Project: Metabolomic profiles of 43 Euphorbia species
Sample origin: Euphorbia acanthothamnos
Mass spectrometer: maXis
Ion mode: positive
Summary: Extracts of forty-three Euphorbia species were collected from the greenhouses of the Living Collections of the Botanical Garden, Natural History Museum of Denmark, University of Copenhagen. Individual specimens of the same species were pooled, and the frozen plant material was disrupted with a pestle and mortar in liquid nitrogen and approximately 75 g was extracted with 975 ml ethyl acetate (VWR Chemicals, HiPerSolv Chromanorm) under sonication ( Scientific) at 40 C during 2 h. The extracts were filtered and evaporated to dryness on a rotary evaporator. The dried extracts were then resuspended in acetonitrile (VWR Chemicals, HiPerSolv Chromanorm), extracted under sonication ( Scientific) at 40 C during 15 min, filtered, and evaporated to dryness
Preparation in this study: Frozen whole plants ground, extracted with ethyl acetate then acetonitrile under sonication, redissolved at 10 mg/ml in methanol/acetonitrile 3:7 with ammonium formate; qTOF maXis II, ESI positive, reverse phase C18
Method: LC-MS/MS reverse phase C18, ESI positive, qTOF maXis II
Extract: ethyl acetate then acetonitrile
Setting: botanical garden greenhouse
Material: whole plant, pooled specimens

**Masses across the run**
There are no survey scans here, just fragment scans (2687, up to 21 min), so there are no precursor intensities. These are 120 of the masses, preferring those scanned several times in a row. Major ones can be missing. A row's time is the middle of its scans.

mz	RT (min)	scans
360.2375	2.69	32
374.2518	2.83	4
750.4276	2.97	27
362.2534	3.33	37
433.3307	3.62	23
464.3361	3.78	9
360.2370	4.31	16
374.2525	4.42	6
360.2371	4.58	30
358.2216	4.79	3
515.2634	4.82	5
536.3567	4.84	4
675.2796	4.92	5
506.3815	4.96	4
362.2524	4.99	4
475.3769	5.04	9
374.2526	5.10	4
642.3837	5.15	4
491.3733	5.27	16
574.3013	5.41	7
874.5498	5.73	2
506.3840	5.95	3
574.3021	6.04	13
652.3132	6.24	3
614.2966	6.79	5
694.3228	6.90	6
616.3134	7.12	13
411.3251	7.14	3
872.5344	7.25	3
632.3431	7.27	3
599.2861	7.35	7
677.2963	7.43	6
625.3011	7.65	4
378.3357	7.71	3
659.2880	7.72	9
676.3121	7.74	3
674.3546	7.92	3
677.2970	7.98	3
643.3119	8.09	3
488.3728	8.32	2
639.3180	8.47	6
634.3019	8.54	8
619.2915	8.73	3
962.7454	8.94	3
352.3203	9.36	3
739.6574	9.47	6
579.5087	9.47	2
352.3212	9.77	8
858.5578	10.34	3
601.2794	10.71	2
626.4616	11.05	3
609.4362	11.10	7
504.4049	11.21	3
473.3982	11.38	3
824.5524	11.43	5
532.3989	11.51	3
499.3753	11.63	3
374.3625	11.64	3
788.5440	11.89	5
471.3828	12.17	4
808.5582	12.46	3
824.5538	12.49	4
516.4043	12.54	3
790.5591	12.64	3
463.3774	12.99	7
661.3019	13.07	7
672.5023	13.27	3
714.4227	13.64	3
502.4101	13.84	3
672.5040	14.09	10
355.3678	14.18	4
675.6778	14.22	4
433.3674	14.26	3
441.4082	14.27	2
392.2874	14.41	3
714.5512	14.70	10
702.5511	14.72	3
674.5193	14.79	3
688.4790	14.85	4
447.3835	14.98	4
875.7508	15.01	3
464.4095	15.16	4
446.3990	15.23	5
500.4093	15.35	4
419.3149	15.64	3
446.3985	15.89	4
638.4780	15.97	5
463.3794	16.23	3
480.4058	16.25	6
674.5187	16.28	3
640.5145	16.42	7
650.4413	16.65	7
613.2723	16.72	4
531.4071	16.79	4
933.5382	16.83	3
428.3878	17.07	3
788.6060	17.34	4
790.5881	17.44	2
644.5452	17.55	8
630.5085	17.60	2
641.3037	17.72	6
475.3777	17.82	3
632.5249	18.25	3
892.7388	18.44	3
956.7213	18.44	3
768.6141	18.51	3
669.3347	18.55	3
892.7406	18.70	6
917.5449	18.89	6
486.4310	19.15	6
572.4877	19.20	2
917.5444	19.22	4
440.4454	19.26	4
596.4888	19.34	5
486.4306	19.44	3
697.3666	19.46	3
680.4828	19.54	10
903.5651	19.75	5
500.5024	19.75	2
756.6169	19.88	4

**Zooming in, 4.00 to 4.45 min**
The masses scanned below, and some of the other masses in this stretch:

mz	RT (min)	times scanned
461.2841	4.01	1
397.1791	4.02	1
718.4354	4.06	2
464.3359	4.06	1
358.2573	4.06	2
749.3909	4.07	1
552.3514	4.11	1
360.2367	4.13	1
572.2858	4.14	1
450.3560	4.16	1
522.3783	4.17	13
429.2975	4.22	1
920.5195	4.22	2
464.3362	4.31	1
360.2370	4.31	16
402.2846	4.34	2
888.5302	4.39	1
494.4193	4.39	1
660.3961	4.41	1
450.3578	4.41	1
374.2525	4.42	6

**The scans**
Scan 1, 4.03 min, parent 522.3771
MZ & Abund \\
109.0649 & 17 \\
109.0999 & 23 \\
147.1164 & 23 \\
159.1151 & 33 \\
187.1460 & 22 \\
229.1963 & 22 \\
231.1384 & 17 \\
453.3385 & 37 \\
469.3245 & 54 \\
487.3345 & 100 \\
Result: Tentative composition C30H52NO6+. This spectrum alone may not be enough to confirm it.

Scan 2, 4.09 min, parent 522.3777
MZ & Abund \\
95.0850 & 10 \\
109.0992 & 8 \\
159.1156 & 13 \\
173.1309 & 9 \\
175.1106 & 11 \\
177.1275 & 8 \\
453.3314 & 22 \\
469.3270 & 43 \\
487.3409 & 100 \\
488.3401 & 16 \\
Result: Likely formula C30H48O6 ([M+NH4]+, ion C30H52NO6+). Estimated probability 0.93.
Peak formulas, by exact mass: 95.0850: C7H11+ | 159.1156: C12H15+ | 173.1309: C13H17+ | 175.1106: C12H15O+ | 469.3270: C30H45O4+ (2 H2O + NH3 lost) | 487.3409: C30H47O5+ (H2O + NH3 lost)

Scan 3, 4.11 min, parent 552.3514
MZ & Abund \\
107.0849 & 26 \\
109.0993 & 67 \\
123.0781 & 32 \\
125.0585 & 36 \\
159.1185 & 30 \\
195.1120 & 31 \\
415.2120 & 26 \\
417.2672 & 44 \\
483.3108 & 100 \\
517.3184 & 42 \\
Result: Tentative composition C30H50NO8+.

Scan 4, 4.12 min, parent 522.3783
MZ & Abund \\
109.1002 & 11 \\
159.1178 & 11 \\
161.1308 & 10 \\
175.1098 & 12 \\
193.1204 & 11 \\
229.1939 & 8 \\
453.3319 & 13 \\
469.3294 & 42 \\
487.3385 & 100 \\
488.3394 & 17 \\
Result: Likely formula C30H48O6 ([M+NH4]+, ion C30H52NO6+). Estimated probability 0.93.
Peak formulas, by exact mass: 109.1002: C8H13+ | 175.1098: C12H15O+ | 193.1204: C12H17O2+ | 229.1939: C17H25+ | 469.3294: C30H45O4+ (2 H2O + NH3 lost) | 487.3385: C30H47O5+ (H2O + NH3 lost)

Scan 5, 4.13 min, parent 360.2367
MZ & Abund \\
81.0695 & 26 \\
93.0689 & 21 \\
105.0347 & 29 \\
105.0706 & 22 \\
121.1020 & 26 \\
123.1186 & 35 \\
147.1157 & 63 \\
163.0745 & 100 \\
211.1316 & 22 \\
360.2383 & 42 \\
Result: Tentative composition C18H34NO6+. This spectrum alone may not be enough to confirm it. Estimated probability 0.64.
Chance of each structure for C18H33NO6 [M+H]+: 0.07 COC(=O)CCC(=O)OCCOCCN1C(C)(C)CC(O)CC1(C)C (in silico) | 0.04 COC(=O)CCC(=O)OC1CC(C)(C)N(OCC(C)(C)O)C(C)(C)C1 | 0.89 other
Peak formulas, by exact mass: 81.0695: C6H9+ | 93.0689: C7H9+ | 147.1157: C11H15+ | 163.0745: C10H11O2+ | 211.1316: C12H19O3+ | 360.2383: C18H34NO6+ precursor

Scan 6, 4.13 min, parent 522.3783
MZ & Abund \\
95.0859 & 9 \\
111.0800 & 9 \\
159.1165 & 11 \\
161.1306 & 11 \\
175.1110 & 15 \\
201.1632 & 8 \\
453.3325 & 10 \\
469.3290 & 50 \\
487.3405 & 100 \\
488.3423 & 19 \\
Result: Likely formula C30H48O6 ([M+NH4]+, ion C30H52NO6+). Estimated probability 0.94.
Peak formulas, by exact mass: 95.0859: C7H11+ | 111.0800: C7H11O+ | 159.1165: C12H15+ | 175.1110: C12H15O+ | 201.1632: C15H21+ | 469.3290: C30H45O4+ (2 H2O + NH3 lost) | 487.3405: C30H47O5+ (H2O + NH3 lost)

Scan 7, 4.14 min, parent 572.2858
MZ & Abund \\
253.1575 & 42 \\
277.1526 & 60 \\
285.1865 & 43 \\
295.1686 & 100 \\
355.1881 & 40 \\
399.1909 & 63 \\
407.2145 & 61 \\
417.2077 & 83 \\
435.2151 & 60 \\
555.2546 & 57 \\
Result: Likely formula C31H38O9 ([M+NH4]+, ion C31H42NO9+). Estimated probability 0.81. Class: Prenol lipids.
Peak formulas, by exact mass: 253.1575: C18H21O+ | 295.1686: C20H23O2+ | 355.1881: C22H27O4+ | 417.2077: C20H33O9+ | 435.2151: C27H31O5+ | 555.2546: C31H39O9+ (NH3 lost)

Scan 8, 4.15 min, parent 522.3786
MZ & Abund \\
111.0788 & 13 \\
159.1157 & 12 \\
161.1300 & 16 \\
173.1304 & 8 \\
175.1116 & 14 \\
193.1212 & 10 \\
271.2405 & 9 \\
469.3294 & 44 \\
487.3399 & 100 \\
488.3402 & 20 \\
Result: Tentative composition C30H52NO6+. Another ion of the same compound would help confirm this. Estimated probability 0.84.
Peak formulas, by exact mass: 111.0788: C7H11O+ | 159.1157: C12H15+ | 173.1304: C13H17+ | 175.1116: C12H15O+ | 193.1212: C12H17O2+ | 271.2405: C20H31+ | 469.3294: C30H45O4+ (2 H2O + NH3 lost) | 487.3399: C30H47O5+ (H2O + NH3 lost)

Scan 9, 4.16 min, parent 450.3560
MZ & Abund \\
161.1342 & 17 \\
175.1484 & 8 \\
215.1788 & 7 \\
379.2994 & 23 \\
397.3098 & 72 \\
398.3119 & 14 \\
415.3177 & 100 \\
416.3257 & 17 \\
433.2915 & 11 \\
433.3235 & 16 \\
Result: Precursor loses H2O + NH3 to 415.3177. No formula scored well. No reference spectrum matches.

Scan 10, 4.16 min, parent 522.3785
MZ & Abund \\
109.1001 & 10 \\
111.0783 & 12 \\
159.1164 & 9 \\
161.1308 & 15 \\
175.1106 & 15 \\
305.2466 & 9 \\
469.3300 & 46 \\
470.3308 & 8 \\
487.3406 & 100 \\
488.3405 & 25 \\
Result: Likely formula C30H48O6 ([M+NH4]+, ion C30H52NO6+). Estimated probability 0.93.
Peak formulas, by exact mass: 109.1001: C8H13+ | 159.1164: C12H15+ | 175.1106: C12H15O+ | 305.2466: C20H33O2+ | 469.3300: C30H45O4+ (2 H2O + NH3 lost) | 487.3406: C30H47O5+ (H2O + NH3 lost)

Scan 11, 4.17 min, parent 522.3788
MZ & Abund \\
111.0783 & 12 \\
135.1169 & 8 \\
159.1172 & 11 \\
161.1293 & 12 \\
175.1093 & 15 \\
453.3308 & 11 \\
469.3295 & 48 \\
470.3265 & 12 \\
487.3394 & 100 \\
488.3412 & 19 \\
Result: Likely formula C30H48O6 ([M+NH4]+, ion C30H52NO6+). Estimated probability 0.93.
Peak formulas, by exact mass: 135.1169: C10H15+ | 469.3295: C30H45O4+ (2 H2O + NH3 lost) | 487.3394: C30H47O5+ (H2O + NH3 lost)

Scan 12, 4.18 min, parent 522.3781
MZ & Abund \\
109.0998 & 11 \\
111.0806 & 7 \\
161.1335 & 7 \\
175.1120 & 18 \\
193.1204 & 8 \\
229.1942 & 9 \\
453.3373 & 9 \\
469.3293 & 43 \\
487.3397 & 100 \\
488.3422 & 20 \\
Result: Likely formula C30H48O6 ([M+NH4]+, ion C30H52NO6+). Estimated probability 0.93.
Peak formulas, by exact mass: 109.0998: C8H13+ | 111.0806: C7H11O+ | 193.1204: C12H17O2+ | 229.1942: C17H25+ | 469.3293: C30H45O4+ (2 H2O + NH3 lost) | 487.3397: C30H47O5+ (H2O + NH3 lost)

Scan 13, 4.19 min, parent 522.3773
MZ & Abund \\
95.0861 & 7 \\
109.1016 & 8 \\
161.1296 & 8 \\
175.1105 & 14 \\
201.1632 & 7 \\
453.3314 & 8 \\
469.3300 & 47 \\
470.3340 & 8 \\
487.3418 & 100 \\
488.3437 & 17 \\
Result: Tentative composition C30H52NO6+. Another ion of the same compound would help confirm this.

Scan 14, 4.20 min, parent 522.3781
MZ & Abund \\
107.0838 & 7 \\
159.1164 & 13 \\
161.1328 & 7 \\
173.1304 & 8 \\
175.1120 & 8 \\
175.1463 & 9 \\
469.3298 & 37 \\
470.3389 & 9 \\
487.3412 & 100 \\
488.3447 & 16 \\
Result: Tentative composition C30H52NO6+. Another ion of the same compound would help confirm this.

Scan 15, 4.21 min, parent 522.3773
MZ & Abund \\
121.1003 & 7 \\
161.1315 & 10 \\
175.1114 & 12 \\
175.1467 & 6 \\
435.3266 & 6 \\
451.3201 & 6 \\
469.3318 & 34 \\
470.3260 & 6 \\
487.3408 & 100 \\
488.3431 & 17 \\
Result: Likely formula C30H48O6 ([M+NH4]+, ion C30H52NO6+). Estimated probability 0.93.
Peak formulas, by exact mass: 175.1114: C12H15O+ | 175.1467: C13H19+ | 487.3408: C30H47O5+ (H2O + NH3 lost)

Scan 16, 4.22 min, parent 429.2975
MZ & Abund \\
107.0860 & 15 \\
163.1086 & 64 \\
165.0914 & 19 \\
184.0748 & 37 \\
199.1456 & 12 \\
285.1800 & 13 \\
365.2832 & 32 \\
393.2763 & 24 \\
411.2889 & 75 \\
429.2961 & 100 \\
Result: No formula scored well. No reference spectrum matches.

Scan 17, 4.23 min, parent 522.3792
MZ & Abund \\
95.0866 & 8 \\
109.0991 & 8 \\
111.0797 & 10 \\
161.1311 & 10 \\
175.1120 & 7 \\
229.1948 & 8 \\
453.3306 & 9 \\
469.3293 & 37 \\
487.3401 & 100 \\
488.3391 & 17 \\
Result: Likely formula C30H48O6 ([M+NH4]+, ion C30H52NO6+). Estimated probability 0.93.
Peak formulas, by exact mass: 111.0797: C7H11O+ | 469.3293: C30H45O4+ (2 H2O + NH3 lost) | 487.3401: C30H47O5+ (H2O + NH3 lost)

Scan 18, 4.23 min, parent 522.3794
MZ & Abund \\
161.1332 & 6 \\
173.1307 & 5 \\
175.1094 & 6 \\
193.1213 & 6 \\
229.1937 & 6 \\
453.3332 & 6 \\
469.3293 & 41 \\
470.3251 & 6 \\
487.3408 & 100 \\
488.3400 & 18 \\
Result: Likely formula C30H48O6 ([M+NH4]+, ion C30H52NO6+). Estimated probability 0.93.
Peak formulas, by exact mass: 173.1307: C13H17+ | 193.1213: C12H17O2+ | 229.1937: C17H25+ | 469.3293: C30H45O4+ (2 H2O + NH3 lost) | 470.3251: C29H44NO4+ | 487.3408: C30H47O5+ (H2O + NH3 lost)

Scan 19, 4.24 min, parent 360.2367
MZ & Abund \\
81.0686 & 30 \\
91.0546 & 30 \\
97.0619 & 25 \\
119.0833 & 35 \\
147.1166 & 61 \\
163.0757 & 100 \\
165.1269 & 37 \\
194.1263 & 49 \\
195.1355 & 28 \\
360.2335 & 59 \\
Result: Low-mass fragments fit 165.1269 C11H17O+, 147.1166 C11H15+. No formula scored well. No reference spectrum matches.

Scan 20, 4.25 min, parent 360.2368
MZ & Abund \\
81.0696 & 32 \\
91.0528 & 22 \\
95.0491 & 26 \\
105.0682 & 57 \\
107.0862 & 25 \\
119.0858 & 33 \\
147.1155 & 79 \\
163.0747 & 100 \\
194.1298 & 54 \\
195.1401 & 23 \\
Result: Tentative composition C18H34NO6+. Estimated probability 0.52.
Peak formulas, by exact mass: 81.0696: C6H9+ | 91.0528: C7H7+ | 95.0491: C6H7O+ | 147.1155: C11H15+ | 163.0747: C10H11O2+ | 194.1298: C12H18O2+•

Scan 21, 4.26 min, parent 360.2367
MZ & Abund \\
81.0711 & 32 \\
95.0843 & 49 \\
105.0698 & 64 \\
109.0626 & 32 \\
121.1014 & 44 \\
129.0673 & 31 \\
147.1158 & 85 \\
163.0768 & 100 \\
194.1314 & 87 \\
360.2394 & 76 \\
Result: Low-mass fragments fit 147.1158 C11H15+, 105.0698 C8H9+, 95.0843 C7H11+. No formula scored well. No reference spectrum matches.

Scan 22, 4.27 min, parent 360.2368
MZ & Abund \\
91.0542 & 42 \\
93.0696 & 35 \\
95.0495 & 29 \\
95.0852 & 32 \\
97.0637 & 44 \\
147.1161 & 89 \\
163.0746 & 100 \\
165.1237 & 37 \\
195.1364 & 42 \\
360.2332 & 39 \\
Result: Tentative composition C18H34NO6+. Estimated probability 0.52.
Peak formulas, by exact mass: 91.0542: C7H7+ | 93.0696: C7H9+ | 95.0495: C6H7O+ | 95.0852: C7H11+ | 97.0637: C6H9O+ | 147.1161: C11H15+ | 163.0746: C10H11O2+ | 195.1364: C12H19O2+ | 360.2332: C18H34NO6+ precursor

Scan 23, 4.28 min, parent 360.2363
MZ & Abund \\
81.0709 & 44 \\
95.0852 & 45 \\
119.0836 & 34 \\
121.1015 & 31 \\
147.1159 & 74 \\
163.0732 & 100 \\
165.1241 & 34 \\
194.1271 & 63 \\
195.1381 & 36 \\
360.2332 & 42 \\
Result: Low-mass fragments fit 147.1159 C11H15+, 95.0852 C7H11+. No formula scored well. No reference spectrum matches.

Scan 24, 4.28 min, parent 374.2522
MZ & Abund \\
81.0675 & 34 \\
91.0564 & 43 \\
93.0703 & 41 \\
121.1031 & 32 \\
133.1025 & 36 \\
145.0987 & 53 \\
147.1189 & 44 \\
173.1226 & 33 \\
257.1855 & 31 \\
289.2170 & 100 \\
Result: Tentative composition C19H36NO6+. This scan alone may not settle the call.

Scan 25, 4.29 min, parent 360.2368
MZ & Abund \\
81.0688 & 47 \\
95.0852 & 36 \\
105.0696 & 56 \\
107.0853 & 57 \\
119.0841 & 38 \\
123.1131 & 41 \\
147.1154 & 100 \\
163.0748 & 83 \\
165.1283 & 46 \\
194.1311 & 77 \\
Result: Tentative composition C18H34NO6+. Estimated probability 0.52.
Peak formulas, by exact mass: 81.0688: C6H9+ | 95.0852: C7H11+ | 105.0696: C8H9+ | 107.0853: C8H11+ | 119.0841: C9H11+ | 147.1154: C11H15+ | 163.0748: C10H11O2+

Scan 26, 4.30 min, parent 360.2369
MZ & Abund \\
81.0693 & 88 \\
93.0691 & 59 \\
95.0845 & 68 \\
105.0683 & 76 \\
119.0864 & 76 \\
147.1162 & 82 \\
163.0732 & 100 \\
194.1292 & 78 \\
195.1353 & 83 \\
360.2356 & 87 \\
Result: Low-mass fragments fit 147.1162 C11H15+, 95.0845 C7H11+, 93.0691 C7H9+, 81.0693 C6H9+. No formula scored well. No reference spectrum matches.

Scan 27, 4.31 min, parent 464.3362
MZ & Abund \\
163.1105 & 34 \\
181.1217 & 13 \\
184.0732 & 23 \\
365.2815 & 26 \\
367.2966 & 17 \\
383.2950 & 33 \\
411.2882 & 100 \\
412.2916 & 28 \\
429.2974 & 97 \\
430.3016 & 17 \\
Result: Likely formula C27H42O5 ([M+NH4]+, ion C27H46NO5+). Estimated probability 0.78.
Peak formulas, by exact mass: 163.1105: C11H15O+ | 181.1217: C11H17O2+ | 365.2815: C26H37O+ | 367.2966: C26H39O+ | 411.2882: C27H39O3+ (2 H2O + NH3 lost) | 429.2974: C27H41O4+ (H2O + NH3 lost)

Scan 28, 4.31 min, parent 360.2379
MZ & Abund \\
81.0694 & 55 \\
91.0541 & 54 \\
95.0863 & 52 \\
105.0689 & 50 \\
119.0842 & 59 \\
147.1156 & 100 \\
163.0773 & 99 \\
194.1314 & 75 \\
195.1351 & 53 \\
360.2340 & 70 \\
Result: Tentative composition C18H34NO6+.

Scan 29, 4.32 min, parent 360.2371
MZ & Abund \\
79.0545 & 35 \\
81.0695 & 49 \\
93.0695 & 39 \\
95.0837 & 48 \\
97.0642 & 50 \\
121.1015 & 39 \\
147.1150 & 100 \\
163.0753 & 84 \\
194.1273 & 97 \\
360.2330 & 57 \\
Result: Low-mass fragments fit 97.0642 C6H9O+, 93.0695 C7H9+, 81.0695 C6H9+. No formula scored well. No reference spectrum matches.

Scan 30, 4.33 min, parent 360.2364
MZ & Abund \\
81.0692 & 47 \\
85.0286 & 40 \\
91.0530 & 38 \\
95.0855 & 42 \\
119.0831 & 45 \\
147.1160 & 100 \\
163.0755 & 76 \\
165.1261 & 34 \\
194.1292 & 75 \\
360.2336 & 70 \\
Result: Low-mass fragments fit 147.1160 C11H15+, 95.0855 C7H11+, 91.0530 C7H7+, 85.0286 C4H5O2+, 81.0692 C6H9+. Possible markers: 91.0530 (benzyl or tropylium). No formula scored well. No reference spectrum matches.

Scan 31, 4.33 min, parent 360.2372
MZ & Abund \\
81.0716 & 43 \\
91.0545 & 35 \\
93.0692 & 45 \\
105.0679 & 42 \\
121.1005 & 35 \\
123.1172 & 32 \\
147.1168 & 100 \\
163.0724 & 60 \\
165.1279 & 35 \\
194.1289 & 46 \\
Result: Low-mass fragments fit 93.0692 C7H9+. No formula scored well. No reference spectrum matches.

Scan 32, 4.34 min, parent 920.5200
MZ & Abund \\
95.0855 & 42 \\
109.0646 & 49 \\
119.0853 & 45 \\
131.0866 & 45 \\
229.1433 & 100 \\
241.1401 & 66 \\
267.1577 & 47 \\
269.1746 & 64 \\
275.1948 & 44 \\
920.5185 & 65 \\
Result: Tentative composition C45H78NO18+.

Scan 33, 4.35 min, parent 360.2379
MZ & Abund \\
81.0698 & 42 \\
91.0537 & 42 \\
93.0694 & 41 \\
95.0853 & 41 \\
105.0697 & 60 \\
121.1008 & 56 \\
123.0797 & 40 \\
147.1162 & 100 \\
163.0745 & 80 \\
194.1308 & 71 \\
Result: Tentative composition C18H34NO6+. Estimated probability 0.52.
Peak formulas, by exact mass: 81.0698: C6H9+ | 91.0537: C7H7+ | 93.0694: C7H9+ | 95.0853: C7H11+ | 105.0697: C8H9+ | 123.0797: C8H11O+ | 147.1162: C11H15+ | 163.0745: C10H11O2+

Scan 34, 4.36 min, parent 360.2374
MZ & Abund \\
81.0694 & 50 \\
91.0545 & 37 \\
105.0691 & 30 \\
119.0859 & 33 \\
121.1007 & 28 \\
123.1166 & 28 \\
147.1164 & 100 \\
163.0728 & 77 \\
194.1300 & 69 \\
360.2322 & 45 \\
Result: Low-mass fragments fit 147.1164 C11H15+, 123.1166 C9H15+, 105.0691 C8H9+, 81.0694 C6H9+. No formula scored well. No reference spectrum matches.

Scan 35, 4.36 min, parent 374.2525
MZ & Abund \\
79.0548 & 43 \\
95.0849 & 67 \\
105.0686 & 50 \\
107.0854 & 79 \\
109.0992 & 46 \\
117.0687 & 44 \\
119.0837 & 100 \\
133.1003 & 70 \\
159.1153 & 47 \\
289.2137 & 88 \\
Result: Likely formula C19H32O6 ([M+NH4]+, ion C19H36NO6+).

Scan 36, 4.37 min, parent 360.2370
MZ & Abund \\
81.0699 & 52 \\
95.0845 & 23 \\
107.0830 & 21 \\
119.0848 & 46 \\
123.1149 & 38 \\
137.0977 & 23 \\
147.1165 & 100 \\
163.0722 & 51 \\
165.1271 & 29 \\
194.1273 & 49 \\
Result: Tentative composition C18H34NO6+. Estimated probability 0.52.
Peak formulas, by exact mass: 81.0699: C6H9+ | 95.0845: C7H11+ | 119.0848: C9H11+ | 147.1165: C11H15+ | 165.1271: C11H17O+

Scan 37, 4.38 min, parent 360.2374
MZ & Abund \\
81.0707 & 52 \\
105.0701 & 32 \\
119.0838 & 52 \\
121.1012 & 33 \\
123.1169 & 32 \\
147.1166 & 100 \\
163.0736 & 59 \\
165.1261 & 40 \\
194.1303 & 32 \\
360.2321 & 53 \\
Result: Low-mass fragments fit 165.1261 C11H17O+. No formula scored well. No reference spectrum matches.

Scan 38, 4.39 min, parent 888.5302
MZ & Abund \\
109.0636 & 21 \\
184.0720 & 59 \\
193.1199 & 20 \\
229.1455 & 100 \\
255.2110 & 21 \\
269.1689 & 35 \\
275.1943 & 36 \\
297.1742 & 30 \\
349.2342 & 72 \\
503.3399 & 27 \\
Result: No formula scored well. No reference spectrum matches.

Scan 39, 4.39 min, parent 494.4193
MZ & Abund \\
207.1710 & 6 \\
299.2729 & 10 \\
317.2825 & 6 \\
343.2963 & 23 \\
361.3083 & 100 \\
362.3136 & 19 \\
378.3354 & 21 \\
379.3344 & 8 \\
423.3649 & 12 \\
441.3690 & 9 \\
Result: Ion formula C30H56NO4+; adduct and structure open. Estimated probability 0.98.
Peak formulas, by exact mass: 317.2825: C22H37O+ | 361.3083: C24H41O2+ | 378.3354: C24H44NO2+ | 379.3344: C28H43+ | 441.3690: C30H49O2+ (2 H2O + NH3 lost)

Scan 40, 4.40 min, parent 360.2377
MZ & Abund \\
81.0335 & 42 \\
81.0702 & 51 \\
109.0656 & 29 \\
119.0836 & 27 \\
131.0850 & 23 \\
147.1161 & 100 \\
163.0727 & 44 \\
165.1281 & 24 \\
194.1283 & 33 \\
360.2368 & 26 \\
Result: Low-mass fragments fit 147.1161 C11H15+, 131.0850 C10H11+, 81.0335 C5H5O+. No formula scored well. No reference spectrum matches.

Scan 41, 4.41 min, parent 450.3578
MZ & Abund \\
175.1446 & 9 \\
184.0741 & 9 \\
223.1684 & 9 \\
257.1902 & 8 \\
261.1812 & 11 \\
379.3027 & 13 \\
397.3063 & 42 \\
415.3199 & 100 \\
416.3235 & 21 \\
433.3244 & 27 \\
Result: Precursor loses H2O + NH3 to 415.3199. No formula scored well. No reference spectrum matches.

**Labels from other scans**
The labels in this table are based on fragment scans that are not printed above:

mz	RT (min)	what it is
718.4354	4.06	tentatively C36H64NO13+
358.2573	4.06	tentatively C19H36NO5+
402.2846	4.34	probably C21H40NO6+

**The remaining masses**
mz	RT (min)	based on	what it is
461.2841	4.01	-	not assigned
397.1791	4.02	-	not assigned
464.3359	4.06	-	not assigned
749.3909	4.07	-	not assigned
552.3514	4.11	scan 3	tentatively C30H50NO8+
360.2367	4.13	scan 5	tentatively C18H34NO6+
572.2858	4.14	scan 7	probably C31H38O9 [M+NH4]+
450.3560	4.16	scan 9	not assigned
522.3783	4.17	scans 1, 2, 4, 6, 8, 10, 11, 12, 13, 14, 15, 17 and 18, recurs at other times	probably C30H48O6 [M+NH4]+ (perhaps background, or a peak's tail)
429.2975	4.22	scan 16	not assigned
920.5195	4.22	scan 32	tentatively C45H78NO18+
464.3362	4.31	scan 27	probably C27H42O5 [M+NH4]+
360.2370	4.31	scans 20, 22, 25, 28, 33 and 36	tentatively C18H34NO6+
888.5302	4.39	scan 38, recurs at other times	not assigned (perhaps background, or a peak's tail)
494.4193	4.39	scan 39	C30H56NO4+
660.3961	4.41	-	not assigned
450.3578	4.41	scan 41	not assigned
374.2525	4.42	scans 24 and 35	probably C19H32O6 [M+NH4]+